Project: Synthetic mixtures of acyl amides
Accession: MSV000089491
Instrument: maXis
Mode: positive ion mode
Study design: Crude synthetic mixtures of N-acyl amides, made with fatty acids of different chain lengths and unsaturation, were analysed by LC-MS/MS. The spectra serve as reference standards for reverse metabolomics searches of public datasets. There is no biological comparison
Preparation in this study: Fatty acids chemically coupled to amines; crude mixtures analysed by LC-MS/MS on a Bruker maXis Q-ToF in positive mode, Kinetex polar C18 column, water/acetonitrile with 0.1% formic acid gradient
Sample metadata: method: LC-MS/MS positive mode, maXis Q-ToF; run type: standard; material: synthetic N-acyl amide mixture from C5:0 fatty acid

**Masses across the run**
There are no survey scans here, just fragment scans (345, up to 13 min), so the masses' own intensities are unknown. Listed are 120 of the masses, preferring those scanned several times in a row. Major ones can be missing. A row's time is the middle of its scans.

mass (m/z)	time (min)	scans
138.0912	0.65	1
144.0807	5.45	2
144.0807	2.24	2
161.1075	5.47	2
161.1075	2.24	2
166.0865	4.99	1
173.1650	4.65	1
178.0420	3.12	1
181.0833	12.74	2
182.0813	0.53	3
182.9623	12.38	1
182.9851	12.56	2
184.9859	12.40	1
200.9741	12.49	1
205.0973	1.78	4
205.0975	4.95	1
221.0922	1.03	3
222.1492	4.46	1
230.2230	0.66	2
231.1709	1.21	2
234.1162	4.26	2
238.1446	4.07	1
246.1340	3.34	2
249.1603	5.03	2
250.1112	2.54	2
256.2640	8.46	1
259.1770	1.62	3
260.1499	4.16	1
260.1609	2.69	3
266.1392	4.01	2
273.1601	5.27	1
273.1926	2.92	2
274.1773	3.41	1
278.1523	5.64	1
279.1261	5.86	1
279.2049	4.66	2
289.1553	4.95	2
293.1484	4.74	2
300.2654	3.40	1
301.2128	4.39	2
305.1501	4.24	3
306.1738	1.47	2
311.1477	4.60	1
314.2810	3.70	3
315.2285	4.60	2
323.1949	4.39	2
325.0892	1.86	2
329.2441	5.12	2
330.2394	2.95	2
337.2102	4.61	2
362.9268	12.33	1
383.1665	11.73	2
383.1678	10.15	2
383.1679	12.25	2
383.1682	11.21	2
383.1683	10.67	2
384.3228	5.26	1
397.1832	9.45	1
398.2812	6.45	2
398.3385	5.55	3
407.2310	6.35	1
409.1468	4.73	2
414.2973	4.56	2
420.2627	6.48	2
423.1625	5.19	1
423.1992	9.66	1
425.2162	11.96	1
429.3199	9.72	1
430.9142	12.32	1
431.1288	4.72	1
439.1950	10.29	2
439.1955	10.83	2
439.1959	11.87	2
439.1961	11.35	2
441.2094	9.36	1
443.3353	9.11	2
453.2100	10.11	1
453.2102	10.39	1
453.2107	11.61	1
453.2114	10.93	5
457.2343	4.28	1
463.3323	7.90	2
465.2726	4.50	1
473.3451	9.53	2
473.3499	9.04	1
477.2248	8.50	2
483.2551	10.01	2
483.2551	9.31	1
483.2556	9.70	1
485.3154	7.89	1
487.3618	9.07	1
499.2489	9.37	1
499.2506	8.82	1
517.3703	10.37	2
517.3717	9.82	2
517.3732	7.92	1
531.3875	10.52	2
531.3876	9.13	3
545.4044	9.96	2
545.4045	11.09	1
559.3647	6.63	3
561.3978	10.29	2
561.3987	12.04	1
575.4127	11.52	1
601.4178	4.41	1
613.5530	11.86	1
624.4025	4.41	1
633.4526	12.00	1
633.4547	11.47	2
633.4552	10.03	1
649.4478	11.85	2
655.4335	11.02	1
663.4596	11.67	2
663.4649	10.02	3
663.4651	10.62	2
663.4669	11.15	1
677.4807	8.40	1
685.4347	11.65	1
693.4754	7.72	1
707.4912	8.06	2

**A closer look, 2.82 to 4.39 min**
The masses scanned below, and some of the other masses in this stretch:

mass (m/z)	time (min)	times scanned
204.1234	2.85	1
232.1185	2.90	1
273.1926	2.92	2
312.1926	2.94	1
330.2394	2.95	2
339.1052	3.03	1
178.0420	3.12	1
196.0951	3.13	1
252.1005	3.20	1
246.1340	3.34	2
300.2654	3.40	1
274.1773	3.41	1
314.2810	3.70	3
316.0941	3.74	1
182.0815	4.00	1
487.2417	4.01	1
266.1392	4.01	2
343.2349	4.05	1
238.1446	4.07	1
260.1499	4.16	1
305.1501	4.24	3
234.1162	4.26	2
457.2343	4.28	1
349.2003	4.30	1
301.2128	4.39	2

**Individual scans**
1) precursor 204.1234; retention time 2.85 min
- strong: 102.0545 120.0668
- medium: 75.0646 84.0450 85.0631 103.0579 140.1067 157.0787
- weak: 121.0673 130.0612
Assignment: Best ion formula, uncertain: C9H18NO4+. The call may need more than this one scan. Estimated probability 0.72.

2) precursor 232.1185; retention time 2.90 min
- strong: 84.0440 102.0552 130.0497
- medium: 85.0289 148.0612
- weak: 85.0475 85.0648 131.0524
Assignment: C10H18NO5+; most likely C10H17NO5 as [M+H]+. No structure assigned. Estimated probability 0.96.
Possible structures for C10H17NO5 [M+H]+ (probability):
- CC(C)CC(=O)NC(CCC(=O)O)C(=O)O, p=32%
- Glu-C5:0, CCCCC(=O)NC(CCC(=O)O)C(=O)O (in silico), p=3%
- not listed, p=65%

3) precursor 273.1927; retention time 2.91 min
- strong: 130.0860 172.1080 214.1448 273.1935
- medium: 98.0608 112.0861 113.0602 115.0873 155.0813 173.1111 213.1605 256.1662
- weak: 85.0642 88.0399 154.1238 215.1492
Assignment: Neutral losses: NH3 to 256.1662. Tentatively CCCCC(=O)NC(CCCN=C(N)N)C(=O)OC or a related isomer (C12H24N4O3, [M+H]+). Estimated probability 0.50. Likely class: Carboxylic acids and derivatives.
Possible structures for C12H24N4O3 [M+H]+ (probability):
- CCCCC(=O)NC(CCCN=C(N)N)C(=O)OC, p=28%
- not listed, p=72%

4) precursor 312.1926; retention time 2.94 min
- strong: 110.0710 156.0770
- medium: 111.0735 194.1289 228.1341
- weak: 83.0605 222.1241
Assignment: Peaks explained: 228.1341 C10H18N3O3+, 194.1289 C10H16N3O+, 156.0770 C6H10N3O2+, 110.0710 C5H8N3+. C15H26N3O4+; most likely C15H25N3O4 as [M+H]+. No structure assigned. Estimated probability 0.97.

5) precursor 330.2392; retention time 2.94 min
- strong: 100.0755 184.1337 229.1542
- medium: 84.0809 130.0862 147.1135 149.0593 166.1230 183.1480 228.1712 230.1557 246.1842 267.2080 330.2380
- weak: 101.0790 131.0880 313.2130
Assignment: Assigned ions: 229.1542 C11H21N2O3+, 184.1337 C10H18NO2+, 100.0755 C5H10NO+. Composition C16H32N3O4+; not identified further. Estimated probability 0.99. Likely class: Carboxylic acids and derivatives.

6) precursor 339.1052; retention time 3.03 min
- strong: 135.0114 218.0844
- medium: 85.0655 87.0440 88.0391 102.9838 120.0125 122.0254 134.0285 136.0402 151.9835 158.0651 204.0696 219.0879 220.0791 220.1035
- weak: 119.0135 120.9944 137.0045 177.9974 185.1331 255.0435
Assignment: Best ion formula, uncertain: C12H23N2O5S2+. Estimated probability 0.56. Likely class: Carboxylic acids and derivatives.
Possible structures for C12H22N2O5S2 [M+H]+ (probability):
- CCCCCC(=O)NC(CSSCC(N)C(=O)O)C(=O)O, p=28%
- not listed, p=72%

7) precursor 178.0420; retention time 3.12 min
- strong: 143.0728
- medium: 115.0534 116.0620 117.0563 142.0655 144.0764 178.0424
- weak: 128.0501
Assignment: C10H9ClN+; most likely C10H8ClN as [M+H]+. No structure assigned. Estimated probability 0.97.

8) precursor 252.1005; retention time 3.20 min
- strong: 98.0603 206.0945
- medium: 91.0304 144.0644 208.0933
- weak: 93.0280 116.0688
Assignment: Neutral losses: CH2O2 to 206.0945. Small ions: 98.0603 C5H8NO+.

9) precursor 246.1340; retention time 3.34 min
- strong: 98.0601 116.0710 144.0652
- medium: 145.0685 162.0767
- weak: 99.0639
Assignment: C11H20NO5+; most likely C11H19NO5 as [M+H]+. No structure assigned. Estimated probability 0.94. Likely class: Carboxylic acids and derivatives.

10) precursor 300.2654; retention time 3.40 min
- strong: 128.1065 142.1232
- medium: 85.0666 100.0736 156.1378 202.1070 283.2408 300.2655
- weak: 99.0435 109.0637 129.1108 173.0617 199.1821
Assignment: Fragments: 156.1378 C9H18NO+, 142.1232 C8H16NO+, 128.1065 C7H14NO+, 99.0435 C5H7O2+. Ion C16H34N3O2+; neutral C16H33N3O2, RDBE 2; structure open.

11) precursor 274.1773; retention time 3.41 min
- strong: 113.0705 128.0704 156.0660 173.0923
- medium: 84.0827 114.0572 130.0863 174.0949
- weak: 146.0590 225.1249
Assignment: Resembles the [M+H]+ spectrum of Citrulline-C5:0 (CCCCC(=O)NC(CCCNC(N)=O)C(=O)O, m/z 260.1605); the precursor differs by +CH2. So [M+H]+ of C12H23N3O4. Suggests one more CH2 (methylated form or homolog). The scaffold is a hypothesis.

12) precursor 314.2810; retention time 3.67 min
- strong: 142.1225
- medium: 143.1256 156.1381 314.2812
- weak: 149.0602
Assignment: Small ions: 156.1381 C9H18NO+, 142.1225 C8H16NO+. Ranked ion formulas (unconfirmed): C17H36N3O2+ 0.87. The first would be C17H35N3O2 as [M+H]+.

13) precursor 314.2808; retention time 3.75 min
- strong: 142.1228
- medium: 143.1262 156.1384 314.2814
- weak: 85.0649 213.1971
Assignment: Assigned product ions: 156.1384 C9H18NO+, 142.1228 C8H16NO+. Formula only (level 4): C17H35N3O2, [M+H]+.

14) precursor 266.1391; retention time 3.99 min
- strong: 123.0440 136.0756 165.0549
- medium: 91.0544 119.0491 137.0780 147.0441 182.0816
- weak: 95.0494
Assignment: Composition C14H20NO4+; not identified further. Estimated probability 1.00. Likely class: Carboxylic acids and derivatives.

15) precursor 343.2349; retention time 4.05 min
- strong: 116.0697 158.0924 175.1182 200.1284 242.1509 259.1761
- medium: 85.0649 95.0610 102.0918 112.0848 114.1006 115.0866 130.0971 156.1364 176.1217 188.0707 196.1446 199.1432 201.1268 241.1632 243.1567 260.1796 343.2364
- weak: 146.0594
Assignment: C16H31N4O4+; most likely C16H30N4O4 as [M+H]+. No structure assigned. Estimated probability 0.73.

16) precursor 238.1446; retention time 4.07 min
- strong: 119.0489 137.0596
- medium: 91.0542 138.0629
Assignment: Assigned product ions: 137.0596 C8H9O2+, 119.0489 C8H7O+, 91.0542 C7H7+. Composition C13H20NO3+; not identified further. Estimated probability 1.00. Likely class: Phenols.

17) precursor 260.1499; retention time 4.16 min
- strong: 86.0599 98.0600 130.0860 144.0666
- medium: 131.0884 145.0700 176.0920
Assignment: C12H22NO5+; most likely C12H21NO5 as [M+H]+. No structure assigned. Estimated probability 0.89. Likely class: Carboxylic acids and derivatives.

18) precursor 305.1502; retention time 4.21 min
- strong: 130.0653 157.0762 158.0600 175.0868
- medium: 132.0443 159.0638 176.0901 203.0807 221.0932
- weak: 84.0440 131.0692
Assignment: Assigned product ions: 175.0868 C10H11N2O+, 158.0600 C10H8NO+, 157.0762 C10H9N2+, 130.0653 C9H8N+. C16H21N2O4+; most likely C16H20N2O4 as [M+H]+. No structure assigned. Estimated probability 0.83.

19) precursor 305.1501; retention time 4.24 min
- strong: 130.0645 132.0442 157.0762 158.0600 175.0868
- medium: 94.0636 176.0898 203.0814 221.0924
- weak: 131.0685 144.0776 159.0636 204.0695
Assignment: C16H21N2O4+; most likely C16H20N2O4 as [M+H]+. No structure assigned. Estimated probability 0.83.

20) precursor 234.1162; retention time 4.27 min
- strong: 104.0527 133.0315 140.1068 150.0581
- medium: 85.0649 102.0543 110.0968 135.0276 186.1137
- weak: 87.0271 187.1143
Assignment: Assigned product ions: 150.0581 C5H12NO2S+, 140.1068 C8H14NO+, 133.0315 C5H9O2S+, 110.0968 C7H12N+, 104.0527 C4H10NS+, 102.0543 C4H8NO2+. C10H20NO3S+; most likely C10H19NO3S as [M+H]+. No structure assigned. Estimated probability 0.97. Likely class: Carboxylic acids and derivatives.

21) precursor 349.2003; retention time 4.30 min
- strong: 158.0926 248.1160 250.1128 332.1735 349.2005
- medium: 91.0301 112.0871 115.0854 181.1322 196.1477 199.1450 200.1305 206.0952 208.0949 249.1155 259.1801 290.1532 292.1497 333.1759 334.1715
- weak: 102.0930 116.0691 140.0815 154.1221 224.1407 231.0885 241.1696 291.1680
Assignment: Neutral losses: NH3 to 332.1735. Small ions: 158.0926 C6H12N3O2+, 112.0871 C5H10N3+. Ranked ion formulas (unconfirmed): C15H30ClN4O3+ 0.08.

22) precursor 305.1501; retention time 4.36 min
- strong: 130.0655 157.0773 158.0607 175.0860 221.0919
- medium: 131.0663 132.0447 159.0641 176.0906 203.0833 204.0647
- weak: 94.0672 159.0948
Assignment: Fragment formulas: 175.0860 C10H11N2O+, 158.0607 C10H8NO+, 130.0655 C9H8N+. C16H21N2O4+; most likely C16H20N2O4 as [M+H]+. No structure assigned. Estimated probability 0.83.

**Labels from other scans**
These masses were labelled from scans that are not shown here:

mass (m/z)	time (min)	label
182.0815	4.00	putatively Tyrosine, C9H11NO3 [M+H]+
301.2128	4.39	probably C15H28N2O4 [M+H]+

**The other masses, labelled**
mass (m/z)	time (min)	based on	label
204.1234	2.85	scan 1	tentatively C9H18NO4+
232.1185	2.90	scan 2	probably C10H17NO5 [M+H]+
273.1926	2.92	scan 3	tentatively CCCCC(=O)NC(CCCN=C(N)N)C(=O)OC or an isomer, C12H24N4O3 [M+H]+
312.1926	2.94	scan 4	probably C15H25N3O4 [M+H]+
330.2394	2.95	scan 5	C16H32N3O4+
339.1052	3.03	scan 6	tentatively C12H23N2O5S2+
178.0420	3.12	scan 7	probably C10H8ClN [M+H]+
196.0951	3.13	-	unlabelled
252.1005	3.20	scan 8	unlabelled
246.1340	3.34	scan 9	probably C11H19NO5 [M+H]+
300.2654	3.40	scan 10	C16H34N3O2+
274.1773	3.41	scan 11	probably C12H23N3O4 [M+H]+
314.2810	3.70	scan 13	probably C17H35N3O2 [M+H]+
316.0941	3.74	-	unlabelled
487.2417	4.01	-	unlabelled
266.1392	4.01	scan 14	C14H20NO4+
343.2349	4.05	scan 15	probably C16H30N4O4 [M+H]+
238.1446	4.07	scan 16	C13H20NO3+
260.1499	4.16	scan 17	probably C12H21NO5 [M+H]+
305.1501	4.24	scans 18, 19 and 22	probably C16H20N2O4 [M+H]+
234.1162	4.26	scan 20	probably C10H19NO3S [M+H]+
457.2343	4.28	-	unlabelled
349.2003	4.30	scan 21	unlabelled